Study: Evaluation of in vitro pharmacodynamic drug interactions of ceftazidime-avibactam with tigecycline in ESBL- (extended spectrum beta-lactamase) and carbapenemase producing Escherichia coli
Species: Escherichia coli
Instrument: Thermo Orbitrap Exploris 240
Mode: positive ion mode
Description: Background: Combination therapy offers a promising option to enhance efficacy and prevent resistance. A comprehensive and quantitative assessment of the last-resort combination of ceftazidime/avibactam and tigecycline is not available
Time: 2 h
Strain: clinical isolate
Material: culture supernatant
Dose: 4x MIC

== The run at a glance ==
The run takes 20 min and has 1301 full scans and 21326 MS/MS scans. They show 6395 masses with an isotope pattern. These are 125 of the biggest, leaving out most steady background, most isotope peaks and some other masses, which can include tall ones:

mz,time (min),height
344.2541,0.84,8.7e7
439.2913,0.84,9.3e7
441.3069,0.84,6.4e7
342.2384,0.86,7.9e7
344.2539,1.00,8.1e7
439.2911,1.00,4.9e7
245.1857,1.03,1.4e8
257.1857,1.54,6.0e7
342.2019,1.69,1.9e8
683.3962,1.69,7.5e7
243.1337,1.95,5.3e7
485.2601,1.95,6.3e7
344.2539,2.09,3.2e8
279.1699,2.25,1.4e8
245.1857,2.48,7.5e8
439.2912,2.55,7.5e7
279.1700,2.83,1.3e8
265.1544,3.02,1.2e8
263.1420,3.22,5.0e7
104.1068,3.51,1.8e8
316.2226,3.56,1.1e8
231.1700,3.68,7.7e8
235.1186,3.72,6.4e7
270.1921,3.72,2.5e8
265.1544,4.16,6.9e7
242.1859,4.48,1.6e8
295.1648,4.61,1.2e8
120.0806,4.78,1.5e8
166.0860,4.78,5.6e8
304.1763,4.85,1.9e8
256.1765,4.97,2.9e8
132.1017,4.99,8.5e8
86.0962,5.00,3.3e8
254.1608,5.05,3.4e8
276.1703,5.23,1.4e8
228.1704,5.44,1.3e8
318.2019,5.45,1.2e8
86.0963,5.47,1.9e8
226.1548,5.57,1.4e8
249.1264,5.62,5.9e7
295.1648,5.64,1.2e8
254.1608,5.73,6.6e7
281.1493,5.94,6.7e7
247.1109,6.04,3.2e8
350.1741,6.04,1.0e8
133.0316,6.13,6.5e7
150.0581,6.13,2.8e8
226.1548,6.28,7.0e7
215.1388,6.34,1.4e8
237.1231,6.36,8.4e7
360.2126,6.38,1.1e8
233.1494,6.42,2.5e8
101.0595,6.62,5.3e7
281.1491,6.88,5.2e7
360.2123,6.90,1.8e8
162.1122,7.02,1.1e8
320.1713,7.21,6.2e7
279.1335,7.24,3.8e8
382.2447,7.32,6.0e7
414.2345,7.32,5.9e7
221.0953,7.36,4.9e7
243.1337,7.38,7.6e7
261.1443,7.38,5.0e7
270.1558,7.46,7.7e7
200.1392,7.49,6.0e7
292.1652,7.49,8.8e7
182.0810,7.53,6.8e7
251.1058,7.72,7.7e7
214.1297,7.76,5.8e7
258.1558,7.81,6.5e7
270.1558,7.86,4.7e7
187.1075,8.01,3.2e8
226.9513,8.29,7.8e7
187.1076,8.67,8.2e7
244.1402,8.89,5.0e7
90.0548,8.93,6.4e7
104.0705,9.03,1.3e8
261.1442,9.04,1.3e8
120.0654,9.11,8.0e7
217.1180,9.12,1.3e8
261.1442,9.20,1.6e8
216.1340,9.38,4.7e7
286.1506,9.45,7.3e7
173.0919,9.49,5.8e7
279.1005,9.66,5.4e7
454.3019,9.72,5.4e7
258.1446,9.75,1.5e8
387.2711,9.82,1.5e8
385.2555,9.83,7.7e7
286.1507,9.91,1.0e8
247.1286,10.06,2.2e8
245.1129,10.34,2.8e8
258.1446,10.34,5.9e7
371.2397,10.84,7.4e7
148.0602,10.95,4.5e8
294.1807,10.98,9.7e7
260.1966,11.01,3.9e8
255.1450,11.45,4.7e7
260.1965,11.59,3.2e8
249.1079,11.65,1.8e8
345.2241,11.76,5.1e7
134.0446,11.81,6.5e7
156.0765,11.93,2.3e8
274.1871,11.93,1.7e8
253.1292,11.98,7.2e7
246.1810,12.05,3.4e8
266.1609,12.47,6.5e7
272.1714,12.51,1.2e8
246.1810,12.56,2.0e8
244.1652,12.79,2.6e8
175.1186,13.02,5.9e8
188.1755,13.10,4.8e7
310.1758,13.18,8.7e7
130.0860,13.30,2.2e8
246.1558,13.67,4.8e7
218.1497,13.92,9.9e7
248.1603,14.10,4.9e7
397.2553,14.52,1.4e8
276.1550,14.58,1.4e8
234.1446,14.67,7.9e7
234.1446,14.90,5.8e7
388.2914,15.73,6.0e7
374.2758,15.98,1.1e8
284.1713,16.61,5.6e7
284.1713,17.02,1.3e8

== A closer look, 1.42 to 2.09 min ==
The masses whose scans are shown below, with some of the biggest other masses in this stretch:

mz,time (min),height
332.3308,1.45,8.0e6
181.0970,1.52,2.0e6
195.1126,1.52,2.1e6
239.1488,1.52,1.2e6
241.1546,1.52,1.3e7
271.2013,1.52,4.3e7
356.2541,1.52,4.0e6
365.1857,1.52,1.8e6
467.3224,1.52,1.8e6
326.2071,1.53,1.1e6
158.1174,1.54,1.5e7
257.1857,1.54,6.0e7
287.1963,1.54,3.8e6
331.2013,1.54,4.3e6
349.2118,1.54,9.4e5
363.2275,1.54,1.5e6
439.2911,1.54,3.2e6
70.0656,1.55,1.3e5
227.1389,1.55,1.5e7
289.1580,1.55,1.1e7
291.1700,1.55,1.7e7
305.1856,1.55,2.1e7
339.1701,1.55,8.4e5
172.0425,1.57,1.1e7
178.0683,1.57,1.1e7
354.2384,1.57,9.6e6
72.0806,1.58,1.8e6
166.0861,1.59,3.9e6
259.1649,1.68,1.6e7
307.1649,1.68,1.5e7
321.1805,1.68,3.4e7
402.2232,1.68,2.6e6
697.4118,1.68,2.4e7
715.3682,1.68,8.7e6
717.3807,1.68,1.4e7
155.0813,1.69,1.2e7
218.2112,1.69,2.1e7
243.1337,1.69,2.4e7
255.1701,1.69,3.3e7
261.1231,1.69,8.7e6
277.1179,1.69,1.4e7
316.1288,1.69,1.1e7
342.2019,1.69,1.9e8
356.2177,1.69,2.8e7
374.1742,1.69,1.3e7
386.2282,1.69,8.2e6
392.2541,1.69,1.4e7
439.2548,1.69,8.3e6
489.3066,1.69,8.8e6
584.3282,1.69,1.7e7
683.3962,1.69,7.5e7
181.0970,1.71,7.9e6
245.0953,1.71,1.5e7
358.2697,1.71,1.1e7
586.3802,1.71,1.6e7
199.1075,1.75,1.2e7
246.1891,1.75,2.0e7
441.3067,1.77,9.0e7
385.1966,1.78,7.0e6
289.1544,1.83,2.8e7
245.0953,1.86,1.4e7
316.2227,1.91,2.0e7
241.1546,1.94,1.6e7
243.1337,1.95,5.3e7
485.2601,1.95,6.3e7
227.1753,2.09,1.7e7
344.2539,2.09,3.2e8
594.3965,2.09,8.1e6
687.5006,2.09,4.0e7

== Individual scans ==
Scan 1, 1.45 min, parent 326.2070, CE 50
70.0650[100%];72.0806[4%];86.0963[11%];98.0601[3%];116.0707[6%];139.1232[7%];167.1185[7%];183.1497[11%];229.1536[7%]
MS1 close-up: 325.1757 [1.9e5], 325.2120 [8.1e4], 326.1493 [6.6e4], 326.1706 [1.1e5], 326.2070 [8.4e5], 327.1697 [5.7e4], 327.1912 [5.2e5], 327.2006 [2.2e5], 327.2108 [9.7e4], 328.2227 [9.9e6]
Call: C16H28N3O4+; most likely C16H27N3O4 as [M+H]+. No structure assigned.
Peaks: 229.1536: C11H21N2O3+ loss of C5H7NO | 183.1497: C10H19N2O+ loss of C6H9NO3 | 167.1185: C9H15N2O+ loss of C7H13NO3 | 139.1232: C8H15N2+ loss of C8H13NO4 | 116.0707: C5H10NO2+ | 86.0963: C5H12N+ | 70.0650: C4H8N+
Ranked candidates for C16H27N3O4 [M+H]+: Pro-Ile-Pro, CCC(C)C(NC(=O)C1CCCN1)C(=O)N1CCCC1C(=O)O: 0.15 | Ile-Pro-Pro, CCC(C)C(N)C(=O)N1CCCC1C(=O)N1CCCC1C(=O)O: 0.08 | Pro-Leu-Pro, CC(C)CC(NC(=O)C1CCCN1)C(=O)N1CCCC1C(=O)O: 0.07 | other: 0.70

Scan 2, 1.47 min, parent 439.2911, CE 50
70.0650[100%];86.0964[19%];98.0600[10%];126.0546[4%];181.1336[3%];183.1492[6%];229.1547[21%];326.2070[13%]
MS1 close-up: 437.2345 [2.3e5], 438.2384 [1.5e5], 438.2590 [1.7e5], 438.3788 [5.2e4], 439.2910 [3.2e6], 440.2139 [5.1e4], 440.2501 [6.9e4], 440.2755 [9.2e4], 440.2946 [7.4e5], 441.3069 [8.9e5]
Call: C22H39N4O5+; most likely C22H38N4O5 as [M+H]+. No structure assigned. Likely class: Polypeptides.
Peaks: 326.2070: C16H28N3O4+ loss of C6H11NO | 229.1547: C11H21N2O3+ | 183.1492: C10H19N2O+ | 98.0600: C5H8NO+ | 86.0964: C5H12N+ | 70.0650: C4H8N+
Ranked candidates for C22H38N4O5 [M+H]+: CC(C)CC(N)C(=O)N1CCCC1C(=O)N1CCCC1C(=O)NC(CC(C)C)C(=O)O: 0.04 | CCC(C)C(NC(=O)C1CCCN1C(=O)C1CCCN1C(=O)C(N)CC(C)C)C(=O)O (in silico): 0.04 | CCC(C)C(N)C(=O)N1CCCC1C(=O)N1CCCC1C(=O)NC(C(=O)O)C(C)CC (in silico): 0.03 | CCC(C)C(N)C(=O)N1CCCC1C(=O)N1CCCC1C(=O)NC(CC(C)C)C(=O)O (in silico): 0.03 | other: 0.86

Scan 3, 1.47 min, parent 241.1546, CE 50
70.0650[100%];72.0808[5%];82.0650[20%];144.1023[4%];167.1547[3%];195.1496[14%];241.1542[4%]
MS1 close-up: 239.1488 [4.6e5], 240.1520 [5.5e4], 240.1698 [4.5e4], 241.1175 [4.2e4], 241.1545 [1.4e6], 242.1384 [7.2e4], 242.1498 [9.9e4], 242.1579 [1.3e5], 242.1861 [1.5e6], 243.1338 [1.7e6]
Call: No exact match. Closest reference: Pro-ile, CCC(C)C(NC(=O)C1CCCN1)C(=O)O ([M+H]+ 229.1547), shifted by +12.0000 (+C). Ion C12H21N2O3+, neutral C12H20N2O3. Treat the relationship as a lead only.
Peaks: 241.1542: C12H21N2O3+ (precursor) | 195.1496: C11H19N2O+ loss of CH2O2 | 144.1023: C7H14NO2+ loss of C5H7NO | 82.0650: C5H8N+ loss of C7H13NO3 | 72.0808: C4H10N+ loss of C8H11NO3 | 70.0650: C4H8N+ loss of C8H13NO3

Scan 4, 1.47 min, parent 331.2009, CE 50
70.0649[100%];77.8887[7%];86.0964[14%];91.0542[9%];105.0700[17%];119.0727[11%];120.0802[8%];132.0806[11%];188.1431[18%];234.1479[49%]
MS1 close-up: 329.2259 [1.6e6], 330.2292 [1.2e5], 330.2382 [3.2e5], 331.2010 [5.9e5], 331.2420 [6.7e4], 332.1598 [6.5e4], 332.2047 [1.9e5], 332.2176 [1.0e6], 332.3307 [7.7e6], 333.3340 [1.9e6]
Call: Ion formula C19H27N2O3+; adduct and structure open. Likely class: Carboxylic acids and derivatives.
Peaks: 234.1479: C14H20NO2+ loss of C5H7NO | 188.1431: C13H18N+ loss of C6H9NO3 | 132.0806: C9H10N+ loss of C10H17NO3 | 120.0802: C8H10N+ | 119.0727: C8H9N+• | 105.0700: C8H9+ | 91.0542: C7H7+ | 86.0964: C5H12N+ | 70.0649: C4H8N+

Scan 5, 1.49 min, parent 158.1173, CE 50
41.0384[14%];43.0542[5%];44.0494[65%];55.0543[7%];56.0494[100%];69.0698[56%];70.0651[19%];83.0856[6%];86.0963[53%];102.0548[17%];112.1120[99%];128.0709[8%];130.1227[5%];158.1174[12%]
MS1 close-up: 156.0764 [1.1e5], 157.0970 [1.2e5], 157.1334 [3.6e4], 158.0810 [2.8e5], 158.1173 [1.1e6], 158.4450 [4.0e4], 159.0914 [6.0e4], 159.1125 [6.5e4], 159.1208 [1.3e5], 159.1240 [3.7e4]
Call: Ion formula C8H16NO2+; adduct and structure open. Likely class: Carboxylic acids and derivatives.
Peaks: 158.1174: C8H16NO2+ (precursor) | 130.1227: C7H16NO+ loss of CO | 128.0709: C6H10NO2+ loss of C2H6 | 112.1120: C7H14N+ loss of CH2O2 | 102.0548: C4H8NO2+ loss of C4H8 | 86.0963: C5H12N+ loss of C3H4O2 | 83.0856: C6H11+ loss of C2H5NO2 | 70.0651: C4H8N+ loss of C4H8O2 | 69.0698: C5H9+ loss of C3H7NO2 | 56.0494: C3H6N+ loss of C5H10O2 | 55.0543: C4H7+ loss of C4H9NO2 | 44.0494: C2H6N+ loss of C6H10O2 | 43.0542: C3H7+ loss of C5H9NO2 | 41.0384: C3H5+ loss of C5H11NO2

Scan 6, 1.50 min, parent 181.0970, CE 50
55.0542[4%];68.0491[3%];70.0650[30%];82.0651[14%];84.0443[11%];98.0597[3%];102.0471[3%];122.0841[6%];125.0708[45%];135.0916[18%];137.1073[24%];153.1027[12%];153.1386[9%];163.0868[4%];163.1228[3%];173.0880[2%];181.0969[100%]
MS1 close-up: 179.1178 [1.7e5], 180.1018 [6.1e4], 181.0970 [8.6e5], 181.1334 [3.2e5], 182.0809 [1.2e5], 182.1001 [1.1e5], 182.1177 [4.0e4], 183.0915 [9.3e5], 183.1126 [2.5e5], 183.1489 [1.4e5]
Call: Ion formula C9H13N2O2+; adduct and structure open.
Peaks: 181.0969: C9H13N2O2+ (precursor) | 163.0868: C9H11N2O+ loss of H2O | 153.1027: C8H13N2O+ loss of CO | 137.1073: C8H13N2+ loss of CO2 | 135.0916: C8H11N2+ loss of CH2O2 | 125.0708: C6H9N2O+ loss of C3H4O | 122.0841: C7H10N2+• | 98.0597: C5H8NO+ loss of C4H5NO | 84.0443: C4H6NO+ loss of C5H7NO | 82.0651: C5H8N+ loss of C4H5NO2 | 70.0650: C4H8N+ loss of C5H5NO2 | 68.0491: C4H6N+ loss of C5H7NO2 | 55.0542: C4H7+ loss of C5H6N2O2

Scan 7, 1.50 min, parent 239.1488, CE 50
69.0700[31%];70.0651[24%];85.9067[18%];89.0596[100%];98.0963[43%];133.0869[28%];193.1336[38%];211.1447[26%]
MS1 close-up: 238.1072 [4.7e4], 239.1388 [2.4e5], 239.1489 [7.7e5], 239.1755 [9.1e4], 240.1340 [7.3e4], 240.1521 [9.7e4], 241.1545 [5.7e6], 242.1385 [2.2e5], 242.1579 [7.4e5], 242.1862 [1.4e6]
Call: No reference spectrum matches. No formula scored well. Small ions: 98.0963 C6H12N+, 89.0596 C4H9O2+, 70.0651 C4H8N+. Commonly read as 89.0596 (polyethylene glycol unit), 70.0651 (proline immonium), though other structures fit.

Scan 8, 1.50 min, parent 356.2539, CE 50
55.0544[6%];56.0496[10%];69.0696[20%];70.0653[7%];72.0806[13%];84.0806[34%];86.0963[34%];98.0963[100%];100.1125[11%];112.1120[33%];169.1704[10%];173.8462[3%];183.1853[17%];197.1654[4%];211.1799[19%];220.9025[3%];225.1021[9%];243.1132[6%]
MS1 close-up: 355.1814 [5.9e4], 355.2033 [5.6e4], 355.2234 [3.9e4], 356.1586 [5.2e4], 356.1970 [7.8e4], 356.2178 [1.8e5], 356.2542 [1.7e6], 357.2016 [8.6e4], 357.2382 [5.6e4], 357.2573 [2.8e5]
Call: C18H34N3O4+; most likely C18H33N3O4 as [M+H]+. No structure assigned.
Peaks: 211.1799: C12H23N2O+ loss of C6H11NO3 | 197.1654: C11H21N2O+ loss of C7H13NO3 | 183.1853: C11H23N2+ loss of C7H11NO4 | 169.1704: C10H21N2+ loss of C8H13NO4 | 112.1120: C7H14N+ | 100.1125: C6H14N+ | 98.0963: C6H12N+ | 86.0963: C5H12N+ | 84.0806: C5H10N+ | 72.0806: C4H10N+ | 70.0653: C4H8N+ | 69.0696: C5H9+ | 56.0496: C3H6N+ | 55.0544: C4H7+

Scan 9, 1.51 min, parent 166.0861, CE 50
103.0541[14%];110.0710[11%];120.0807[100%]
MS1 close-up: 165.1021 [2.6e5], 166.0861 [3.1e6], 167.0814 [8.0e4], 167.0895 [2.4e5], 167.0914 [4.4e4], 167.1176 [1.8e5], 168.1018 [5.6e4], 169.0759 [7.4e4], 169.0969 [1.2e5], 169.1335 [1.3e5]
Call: Ion formula C9H12NO2+; adduct and structure open. Likely class: Carboxylic acids and derivatives. Possibly formed in the source.
Peaks: 120.0807: C8H10N+ loss of CH2O2 | 103.0541: C8H7+ loss of CH5NO2

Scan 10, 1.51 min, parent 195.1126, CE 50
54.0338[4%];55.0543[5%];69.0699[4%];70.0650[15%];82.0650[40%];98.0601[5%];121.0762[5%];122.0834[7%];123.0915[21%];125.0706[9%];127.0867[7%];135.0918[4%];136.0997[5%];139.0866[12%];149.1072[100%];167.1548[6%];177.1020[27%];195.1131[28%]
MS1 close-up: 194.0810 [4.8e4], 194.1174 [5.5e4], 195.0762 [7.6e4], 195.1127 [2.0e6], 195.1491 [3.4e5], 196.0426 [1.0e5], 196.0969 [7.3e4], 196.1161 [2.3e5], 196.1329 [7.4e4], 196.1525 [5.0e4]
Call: C10H15N2O2+; most likely C10H14N2O2 as [M+H]+. No structure assigned.
Peaks: 195.1131: C10H15N2O2+ (precursor) | 177.1020: C10H13N2O+ loss of H2O | 149.1072: C9H13N2+ loss of CH2O2 | 139.0866: C7H11N2O+ loss of C3H4O | 135.0918: C8H11N2+ loss of C2H4O2 | 127.0867: C6H11N2O+ loss of C4H4O | 125.0706: C6H9N2O+ loss of C4H6O | 123.0915: C7H11N2+ loss of C3H4O2 | 121.0762: C7H9N2+ loss of C3H6O2 | 98.0601: C5H8NO+ loss of C5H7NO | 82.0650: C5H8N+ loss of C5H7NO2 | 70.0650: C4H8N+ loss of C6H7NO2 | 69.0699: C5H9+ loss of C5H6N2O2 | 55.0543: C4H7+ loss of C6H8N2O2 | 54.0338: C3H4N+ loss of C7H11NO2

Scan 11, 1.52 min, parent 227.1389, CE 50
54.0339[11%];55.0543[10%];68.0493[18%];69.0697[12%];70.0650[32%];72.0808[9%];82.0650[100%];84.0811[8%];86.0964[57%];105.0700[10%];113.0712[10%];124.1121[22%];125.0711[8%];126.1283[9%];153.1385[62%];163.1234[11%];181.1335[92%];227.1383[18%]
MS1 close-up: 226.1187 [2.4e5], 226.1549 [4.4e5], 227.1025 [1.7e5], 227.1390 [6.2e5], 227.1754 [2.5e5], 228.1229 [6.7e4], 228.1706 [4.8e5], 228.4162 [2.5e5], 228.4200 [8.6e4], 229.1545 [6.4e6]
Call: C11H19N2O3+; most likely C11H18N2O3 as [M+H]+. No structure assigned. Likely class: Carboxylic acids and derivatives.
Peaks: 227.1383: C11H19N2O3+ (precursor) | 181.1335: C10H17N2O+ loss of CH2O2 | 163.1234: C10H15N2+ loss of CH2O2 + H2O | 153.1385: C9H17N2+ loss of C2H2O3 | 126.1283: C8H16N+ loss of C3H3NO3 | 125.0711: C6H9N2O+ loss of C5H10O2 | 124.1121: C8H14N+ loss of C3H5NO3 | 113.0712: C5H9N2O+ loss of C6H10O2 | 105.0700: C8H9+ loss of C3H10N2O3 | 86.0964: C5H12N+ loss of C6H7NO3 | 84.0811: C5H10N+ loss of C6H9NO3 | 82.0650: C5H8N+ loss of C6H11NO3 | 72.0808: C4H10N+ loss of C7H9NO3 | 70.0650: C4H8N+ loss of C7H11NO3 | 69.0697: C5H9+ loss of C6H10N2O3 | 68.0493: C4H6N+ loss of C7H13NO3 | 55.0543: C4H7+ loss of C7H12N2O3 | 54.0339: C3H4N+ loss of C8H15NO3
Ranked candidates for C11H18N2O3 [M+H]+: CC(C)C(NC(=O)C1=NCCCC1)C(=O)O (in silico): 0.17 | other: 0.83

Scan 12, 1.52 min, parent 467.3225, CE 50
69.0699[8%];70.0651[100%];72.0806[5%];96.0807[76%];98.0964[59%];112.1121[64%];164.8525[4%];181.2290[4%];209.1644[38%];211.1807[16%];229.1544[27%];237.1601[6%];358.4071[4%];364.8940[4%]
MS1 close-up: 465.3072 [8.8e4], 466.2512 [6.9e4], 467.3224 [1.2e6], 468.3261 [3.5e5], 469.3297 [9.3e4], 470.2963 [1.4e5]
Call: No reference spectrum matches. Ranked ion formulas (unconfirmed): C24H43N4O5+, score 0.88. If right, neutral C24H42N4O5, [M+H]+. Assuming C24H43N4O5+: assigned ions: 237.1601 C13H21N2O2+, 229.1544 C11H21N2O3+, 211.1807 C12H23N2O+, 209.1644 C12H21N2O+, 112.1121 C7H14N+, 98.0964 C6H12N+, 96.0807 C6H10N+, 72.0806 C4H10N+, 70.0651 C4H8N+, 69.0699 C5H9+.

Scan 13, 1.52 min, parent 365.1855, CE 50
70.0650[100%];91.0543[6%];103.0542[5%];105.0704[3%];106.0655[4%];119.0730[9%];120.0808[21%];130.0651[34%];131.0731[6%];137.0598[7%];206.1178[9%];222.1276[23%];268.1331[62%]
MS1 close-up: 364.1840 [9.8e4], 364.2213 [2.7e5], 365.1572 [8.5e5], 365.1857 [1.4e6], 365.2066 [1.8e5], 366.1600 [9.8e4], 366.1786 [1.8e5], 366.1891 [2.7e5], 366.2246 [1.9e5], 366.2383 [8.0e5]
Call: C22H25N2O3+; most likely C22H24N2O3 as [M+H]+. No structure assigned. Likely class: Carboxylic acids and derivatives.
Peaks: 268.1331: C17H18NO2+ loss of C5H7NO | 222.1276: C16H16N+ loss of C6H9NO3 | 206.1178: C12H16NO2+ loss of C10H9NO | 137.0598: C8H9O2+ | 130.0651: C9H8N+ | 120.0808: C8H10N+ | 103.0542: C8H7+ | 91.0543: C7H7+ | 70.0650: C4H8N+

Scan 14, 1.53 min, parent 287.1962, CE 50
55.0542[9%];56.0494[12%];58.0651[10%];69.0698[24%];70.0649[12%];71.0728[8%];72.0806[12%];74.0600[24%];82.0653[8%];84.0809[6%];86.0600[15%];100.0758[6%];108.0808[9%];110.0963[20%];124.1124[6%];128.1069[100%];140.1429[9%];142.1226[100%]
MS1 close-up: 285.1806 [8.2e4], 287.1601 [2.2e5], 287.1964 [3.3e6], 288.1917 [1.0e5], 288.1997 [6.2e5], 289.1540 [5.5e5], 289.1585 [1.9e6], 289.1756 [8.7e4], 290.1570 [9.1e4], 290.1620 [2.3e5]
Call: C14H27N2O4+; most likely C14H26N2O4 as [M+H]+. No structure assigned. Likely class: Carboxylic acids and derivatives.
Peaks: 142.1226: C8H16NO+ loss of C6H11NO3 | 140.1429: C9H18N+ loss of C5H9NO4 | 128.1069: C7H14NO+ loss of C7H13NO3 | 124.1124: C8H14N+ loss of C6H13NO4 | 110.0963: C7H12N+ loss of C7H15NO4 | 108.0808: C7H10N+ loss of C7H17NO4 | 100.0758: C5H10NO+ loss of C9H17NO3 | 86.0600: C4H8NO+ | 84.0809: C5H10N+ | 82.0653: C5H8N+ | 74.0600: C3H8NO+ | 72.0806: C4H10N+ | 70.0649: C4H8N+ | 69.0698: C5H9+ | 58.0651: C3H8N+ | 56.0494: C3H6N+ | 55.0542: C4H7+

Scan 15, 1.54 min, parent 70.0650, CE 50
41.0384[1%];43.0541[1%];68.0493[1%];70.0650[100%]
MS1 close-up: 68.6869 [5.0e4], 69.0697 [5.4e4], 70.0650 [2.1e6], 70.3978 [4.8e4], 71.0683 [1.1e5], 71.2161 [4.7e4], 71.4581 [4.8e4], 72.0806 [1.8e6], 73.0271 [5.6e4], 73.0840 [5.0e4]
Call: Comes out with scan 14, whose fragments include this mass, so it may be a piece formed before the scan. From this scan alone: Ion formula C4H8N+; adduct and structure open. Possibly formed in the source.
Peaks: 70.0650: C4H8N+ (precursor) | 43.0541: C3H7+ loss of HCN | 41.0384: C3H5+ loss of CH3N

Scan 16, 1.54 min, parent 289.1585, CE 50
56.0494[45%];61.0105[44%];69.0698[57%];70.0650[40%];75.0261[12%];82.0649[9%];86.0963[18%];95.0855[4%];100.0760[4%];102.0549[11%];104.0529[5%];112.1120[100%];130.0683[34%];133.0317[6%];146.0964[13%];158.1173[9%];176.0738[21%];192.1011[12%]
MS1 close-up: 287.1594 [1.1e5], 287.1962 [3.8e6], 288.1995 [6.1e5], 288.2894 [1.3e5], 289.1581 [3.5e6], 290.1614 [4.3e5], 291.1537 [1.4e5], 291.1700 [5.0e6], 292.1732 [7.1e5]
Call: C13H25N2O3S+; most likely C13H24N2O3S as [M+H]+. No structure assigned.
Peaks: 192.1011: C11H14NO2+ | 176.0738: C7H14NO2S+ loss of C6H11NO | 158.1173: C8H16NO2+ loss of C5H9NOS | 146.0964: C10H12N+ | 133.0317: C5H9O2S+ loss of C8H16N2O | 130.0683: C6H12NS+ loss of C7H13NO3 | 112.1120: C7H14N+ loss of C6H11NO3S | 104.0529: C4H10NS+ loss of C9H15NO3 | 102.0549: C4H8NO2+ loss of C9H17NOS | 86.0963: C5H12N+ | 82.0649: C5H8N+ | 75.0261: C3H7S+ | 70.0650: C4H8N+ | 69.0698: C5H9+ | 61.0105: C2H5S+ | 56.0494: C3H6N+

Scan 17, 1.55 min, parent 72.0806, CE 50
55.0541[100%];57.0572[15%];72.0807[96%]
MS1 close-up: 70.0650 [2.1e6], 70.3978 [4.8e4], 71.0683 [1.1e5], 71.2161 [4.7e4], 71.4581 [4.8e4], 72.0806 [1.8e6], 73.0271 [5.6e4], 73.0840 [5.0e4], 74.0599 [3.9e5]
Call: Ion formula C4H10N+; adduct and structure open. Possibly formed in the source.
Peaks: 72.0807: C4H10N+ (precursor) | 55.0541: C4H7+ loss of NH3

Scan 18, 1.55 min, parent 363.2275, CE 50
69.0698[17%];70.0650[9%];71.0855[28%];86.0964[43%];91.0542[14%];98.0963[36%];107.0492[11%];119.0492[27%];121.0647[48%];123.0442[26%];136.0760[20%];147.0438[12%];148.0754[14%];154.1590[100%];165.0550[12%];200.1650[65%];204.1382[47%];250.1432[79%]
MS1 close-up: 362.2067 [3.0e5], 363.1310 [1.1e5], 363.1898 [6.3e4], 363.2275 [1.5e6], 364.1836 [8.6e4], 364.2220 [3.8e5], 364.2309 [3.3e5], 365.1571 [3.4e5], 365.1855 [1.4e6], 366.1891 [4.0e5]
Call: C20H31N2O4+; most likely C20H30N2O4 as [M+H]+. No structure assigned. Likely class: Carboxylic acids and derivatives.
Peaks: 250.1432: C14H20NO3+ loss of C6H11NO | 204.1382: C13H18NO+ loss of C7H13NO3 | 200.1650: C11H22NO2+ loss of C9H9NO2 | 165.0550: C9H9O3+ loss of C11H22N2O | 154.1590: C10H20N+ | 148.0754: C9H10NO+ | 147.0438: C9H7O2+ | 136.0760: C8H10NO+ | 123.0442: C7H7O2+ | 121.0647: C8H9O+ | 119.0492: C8H7O+ | 107.0492: C7H7O+ | 98.0963: C6H12N+ | 91.0542: C7H7+ | 86.0964: C5H12N+ | 71.0855: C5H11+ | 70.0650: C4H8N+ | 69.0698: C5H9+
Ranked candidates for C20H30N2O4 [M+H]+: CC(C)CC1NC(CC(C)C)N(C(Cc2ccc(O)cc2)C(=O)O)C1=O (in silico): 0.09 | CCC(C)C1NC(CC(C)C)N(C(Cc2ccc(O)cc2)C(=O)O)C1=O (in silico): 0.03 | other: 0.88

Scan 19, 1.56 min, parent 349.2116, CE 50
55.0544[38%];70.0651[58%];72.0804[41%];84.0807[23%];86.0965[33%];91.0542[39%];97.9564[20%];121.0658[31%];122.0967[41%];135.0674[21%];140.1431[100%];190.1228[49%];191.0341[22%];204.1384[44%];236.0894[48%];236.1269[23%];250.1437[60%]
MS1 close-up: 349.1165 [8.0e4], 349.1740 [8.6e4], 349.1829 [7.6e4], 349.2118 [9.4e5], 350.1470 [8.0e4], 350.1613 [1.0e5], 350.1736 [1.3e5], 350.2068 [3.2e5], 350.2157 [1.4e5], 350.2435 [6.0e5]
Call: C19H29N2O4+; most likely C19H28N2O4 as [M+H]+. No structure assigned.
Peaks: 250.1437: C14H20NO3+ loss of C5H9NO | 204.1384: C13H18NO+ loss of C6H11NO3 | 191.0341: C10H7O4+ loss of C9H22N2 | 190.1228: C12H16NO+ loss of C7H13NO3 | 140.1431: C9H18N+ | 135.0674: C8H9NO+• | 122.0967: C8H12N+ | 91.0542: C7H7+ | 86.0965: C5H12N+ | 84.0807: C5H10N+ | 72.0804: C4H10N+ | 70.0651: C4H8N+ | 55.0544: C4H7+

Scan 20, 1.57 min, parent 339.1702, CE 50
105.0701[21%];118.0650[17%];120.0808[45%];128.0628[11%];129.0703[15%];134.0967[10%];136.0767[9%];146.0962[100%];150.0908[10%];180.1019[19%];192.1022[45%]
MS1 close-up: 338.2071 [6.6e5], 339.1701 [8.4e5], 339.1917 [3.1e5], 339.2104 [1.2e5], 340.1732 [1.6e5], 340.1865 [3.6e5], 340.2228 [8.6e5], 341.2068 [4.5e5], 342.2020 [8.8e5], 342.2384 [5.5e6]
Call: Ion formula C20H23N2O3+; adduct and structure open. Likely class: Carboxylic acids and derivatives.
Peaks: 192.1022: C11H14NO2+ loss of C9H9NO | 180.1019: C10H14NO2+ loss of C10H9NO | 150.0908: C9H12NO+ loss of C11H11NO2 | 146.0962: C10H12N+ loss of C10H11NO3 | 134.0967: C9H12N+ | 129.0703: C10H9+ | 128.0628: C10H8+• | 120.0808: C8H10N+ | 118.0650: C8H8N+ | 105.0701: C8H9+
Ranked candidates for C20H22N2O3 [M+H]+: CC(NC(Cc1ccccc1)C(=O)O)C(=O)N1CCc2ccccc21 (in silico): 0.13 | other: 0.87

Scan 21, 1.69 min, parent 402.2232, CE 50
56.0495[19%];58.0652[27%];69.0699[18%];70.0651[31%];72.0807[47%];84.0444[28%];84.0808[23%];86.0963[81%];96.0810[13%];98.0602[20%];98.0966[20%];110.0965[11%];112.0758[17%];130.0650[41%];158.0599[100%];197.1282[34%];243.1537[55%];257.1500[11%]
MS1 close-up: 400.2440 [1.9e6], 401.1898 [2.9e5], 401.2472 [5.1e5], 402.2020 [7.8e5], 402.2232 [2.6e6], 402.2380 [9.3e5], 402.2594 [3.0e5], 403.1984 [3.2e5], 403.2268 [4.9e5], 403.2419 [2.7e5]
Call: Best ion formula, uncertain: C18H32N3O7+. This spectrum alone may not be enough to confirm it.
Peaks: 257.1500: C12H21N2O4+ loss of C6H11NO3 | 197.1282: C10H17N2O2+ | 158.0599: C10H8NO+ | 130.0650: C9H8N+ | 112.0758: C6H10NO+ | 110.0965: C7H12N+ | 98.0966: C6H12N+ | 98.0602: C5H8NO+ | 96.0810: C6H10N+ | 86.0963: C5H12N+ | 84.0808: C5H10N+ | 84.0444: C4H6NO+ | 72.0807: C4H10N+ | 70.0651: C4H8N+ | 69.0699: C5H9+ | 58.0652: C3H8N+ | 56.0495: C3H6N+

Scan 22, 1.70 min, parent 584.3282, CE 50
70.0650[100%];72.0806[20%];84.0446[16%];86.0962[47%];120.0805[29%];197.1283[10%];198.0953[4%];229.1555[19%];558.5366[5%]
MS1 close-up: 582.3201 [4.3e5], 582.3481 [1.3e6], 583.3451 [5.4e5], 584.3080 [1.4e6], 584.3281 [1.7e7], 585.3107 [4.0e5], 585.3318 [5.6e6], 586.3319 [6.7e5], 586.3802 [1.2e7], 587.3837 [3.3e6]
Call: Ion C27H46N5O9+; neutral C27H45N5O9, RDBE 8; structure open.
Peaks: 197.1283: C10H17N2O2+ | 120.0805: C8H10N+ | 86.0962: C5H12N+ | 84.0446: C4H6NO+ | 72.0806: C4H10N+ | 70.0650: C4H8N+

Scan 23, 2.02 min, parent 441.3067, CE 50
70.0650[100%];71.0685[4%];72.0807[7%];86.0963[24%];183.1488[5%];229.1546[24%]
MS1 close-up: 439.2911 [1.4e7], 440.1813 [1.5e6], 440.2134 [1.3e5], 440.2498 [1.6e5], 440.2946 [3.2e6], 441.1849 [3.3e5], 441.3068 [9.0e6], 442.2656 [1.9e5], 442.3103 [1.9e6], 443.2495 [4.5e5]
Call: C22H41N4O5+; most likely C22H40N4O5 as [M+H]+. No structure assigned.
Peaks: 229.1546: C11H21N2O3+ | 183.1488: C10H19N2O+ | 86.0963: C5H12N+ | 72.0807: C4H10N+ | 70.0650: C4H8N+
Ranked candidates for C22H40N4O5 [M+H]+: CCC(C)C(N)C(=O)NC(C(=O)N1CCCC1C(=O)NC(C(=O)O)C(C)CC)C(C)C (in silico): 0.13 | other: 0.87

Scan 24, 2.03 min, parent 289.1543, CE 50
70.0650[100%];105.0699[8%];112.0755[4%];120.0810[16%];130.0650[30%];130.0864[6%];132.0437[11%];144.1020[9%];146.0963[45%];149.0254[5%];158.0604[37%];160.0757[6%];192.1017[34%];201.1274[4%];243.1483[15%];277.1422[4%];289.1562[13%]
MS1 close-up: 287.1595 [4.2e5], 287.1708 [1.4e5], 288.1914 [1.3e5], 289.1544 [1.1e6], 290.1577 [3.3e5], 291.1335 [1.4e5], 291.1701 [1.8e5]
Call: C16H21N2O3+; most likely C16H20N2O3 as [M+H]+. No structure assigned. Likely class: Carboxylic acids and derivatives.
Peaks: 289.1562: C16H21N2O3+ (precursor) | 243.1483: C15H19N2O+ loss of CH2O2 | 201.1274: C14H17O+ loss of C2H4N2O2 | 192.1017: C11H14NO2+ loss of C5H7NO | 160.0757: C10H10NO+ loss of C6H11NO2 | 158.0604: C10H8NO+ loss of C6H13NO2 | 146.0963: C10H12N+ loss of C6H9NO3 | 144.1020: C7H14NO2+ loss of C9H7NO | 132.0437: C8H6NO+ loss of C8H15NO2 | 130.0864: C6H12NO2+ loss of C10H9NO | 130.0650: C9H8N+ loss of C7H13NO3 | 120.0810: C8H10N+ loss of C8H11NO3 | 112.0755: C6H10NO+ loss of C10H11NO2 | 105.0699: C8H9+ loss of C8H12N2O3 | 70.0650: C4H8N+

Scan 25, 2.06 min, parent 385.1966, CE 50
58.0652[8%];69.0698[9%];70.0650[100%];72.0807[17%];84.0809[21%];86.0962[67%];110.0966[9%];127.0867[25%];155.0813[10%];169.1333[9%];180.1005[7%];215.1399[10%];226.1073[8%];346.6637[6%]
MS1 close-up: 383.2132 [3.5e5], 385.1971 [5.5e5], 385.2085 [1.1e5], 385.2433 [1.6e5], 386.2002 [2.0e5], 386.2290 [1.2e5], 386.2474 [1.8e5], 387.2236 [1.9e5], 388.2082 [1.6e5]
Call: Formula C18H28N2O7 ([M+H]+), rings plus double bonds: 6. No structure assigned.
Peaks: 226.1073: C11H16NO4+ loss of C7H13NO3 | 169.1333: C9H17N2O+ | 155.0813: C7H11N2O2+ | 127.0867: C6H11N2O+ | 110.0966: C7H12N+ | 86.0962: C5H12N+ | 84.0809: C5H10N+ | 72.0807: C4H10N+ | 70.0650: C4H8N+ | 69.0698: C5H9+ | 58.0652: C3H8N+

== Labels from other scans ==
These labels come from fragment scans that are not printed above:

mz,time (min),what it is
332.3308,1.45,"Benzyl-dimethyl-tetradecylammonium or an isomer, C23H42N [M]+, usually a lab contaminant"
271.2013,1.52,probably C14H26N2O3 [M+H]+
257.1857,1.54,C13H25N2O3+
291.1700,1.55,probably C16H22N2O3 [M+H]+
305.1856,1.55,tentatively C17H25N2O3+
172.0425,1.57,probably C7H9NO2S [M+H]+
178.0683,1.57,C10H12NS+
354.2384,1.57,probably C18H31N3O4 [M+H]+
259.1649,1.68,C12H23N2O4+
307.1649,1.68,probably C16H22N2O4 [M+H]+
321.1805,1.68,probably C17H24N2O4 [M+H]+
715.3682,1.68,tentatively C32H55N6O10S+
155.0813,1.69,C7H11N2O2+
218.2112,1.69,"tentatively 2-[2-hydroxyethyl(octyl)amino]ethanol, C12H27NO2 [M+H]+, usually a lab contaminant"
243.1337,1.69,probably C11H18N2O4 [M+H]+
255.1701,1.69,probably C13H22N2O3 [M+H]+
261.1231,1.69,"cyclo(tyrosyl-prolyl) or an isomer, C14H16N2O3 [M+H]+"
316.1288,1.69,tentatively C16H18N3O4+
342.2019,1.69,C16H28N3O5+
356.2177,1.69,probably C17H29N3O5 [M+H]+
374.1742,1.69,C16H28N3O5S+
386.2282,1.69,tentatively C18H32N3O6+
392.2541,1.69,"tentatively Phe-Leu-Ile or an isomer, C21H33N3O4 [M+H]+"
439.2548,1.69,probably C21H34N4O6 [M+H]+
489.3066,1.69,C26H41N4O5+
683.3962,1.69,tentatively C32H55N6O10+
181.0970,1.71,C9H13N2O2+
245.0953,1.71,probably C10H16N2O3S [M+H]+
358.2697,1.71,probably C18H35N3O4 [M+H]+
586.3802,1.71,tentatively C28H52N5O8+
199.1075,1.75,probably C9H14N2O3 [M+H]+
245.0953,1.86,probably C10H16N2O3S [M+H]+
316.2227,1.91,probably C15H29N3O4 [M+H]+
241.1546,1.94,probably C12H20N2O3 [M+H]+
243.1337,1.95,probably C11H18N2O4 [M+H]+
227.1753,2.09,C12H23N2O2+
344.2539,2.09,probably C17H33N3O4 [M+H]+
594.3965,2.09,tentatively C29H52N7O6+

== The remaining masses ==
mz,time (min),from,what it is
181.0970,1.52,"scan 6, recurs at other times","C9H13N2O2+ (perhaps background, or a peak's tail)"
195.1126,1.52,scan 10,probably C10H14N2O2 [M+H]+
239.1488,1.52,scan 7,no label
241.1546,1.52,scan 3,probably C12H20N2O3 [M+H]+
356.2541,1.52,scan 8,probably C18H33N3O4 [M+H]+
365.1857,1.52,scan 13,probably C22H24N2O3 [M+H]+
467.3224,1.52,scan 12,no label
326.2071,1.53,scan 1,probably C16H27N3O4 [M+H]+
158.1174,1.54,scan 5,C8H16NO2+
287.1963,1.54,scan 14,probably C14H26N2O4 [M+H]+
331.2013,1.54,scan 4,C19H27N2O3+
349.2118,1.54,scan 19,probably C19H28N2O4 [M+H]+
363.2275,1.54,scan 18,probably C20H30N2O4 [M+H]+
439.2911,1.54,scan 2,probably C22H38N4O5 [M+H]+
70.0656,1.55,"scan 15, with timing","C4H8N+, probably an in-source fragment of the molecule that gives 289.1580 (C13H24N2O3S)"
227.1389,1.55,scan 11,probably C11H18N2O3 [M+H]+
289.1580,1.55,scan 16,probably C13H24N2O3S [M+H]+
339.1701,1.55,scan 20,C20H23N2O3+
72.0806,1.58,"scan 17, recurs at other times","C4H10N+ (perhaps background, or a peak's tail)"
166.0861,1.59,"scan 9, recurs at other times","C9H12NO2+ (perhaps background, or a peak's tail)"
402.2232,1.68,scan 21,tentatively C18H32N3O7+
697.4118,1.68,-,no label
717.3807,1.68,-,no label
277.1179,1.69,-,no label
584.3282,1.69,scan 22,C27H46N5O9+
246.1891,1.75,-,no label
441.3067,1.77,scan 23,probably C22H40N4O5 [M+H]+
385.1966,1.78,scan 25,probably C18H28N2O7 [M+H]+
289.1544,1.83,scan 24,probably C16H20N2O3 [M+H]+
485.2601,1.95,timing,probably [2M+H]+ of the molecule that gives 243.1337 (C11H18N2O4)
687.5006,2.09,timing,probably [2M+H]+ of the molecule that gives 344.2539 (C17H33N3O4)

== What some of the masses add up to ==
- At 1.55 min, 2 masses probably come from one molecule, C13H24N2O3S: 289.1580 [M+H]+ and 70.0656 fragment.
- At 1.95 min, 2 masses probably come from one molecule, C11H18N2O4: 243.1337 [M+H]+ and 485.2601 [2M+H]+.
- At 2.09 min, 2 masses probably come from one molecule, C17H33N3O4: 344.2539 [M+H]+ and 687.5006 [2M+H]+.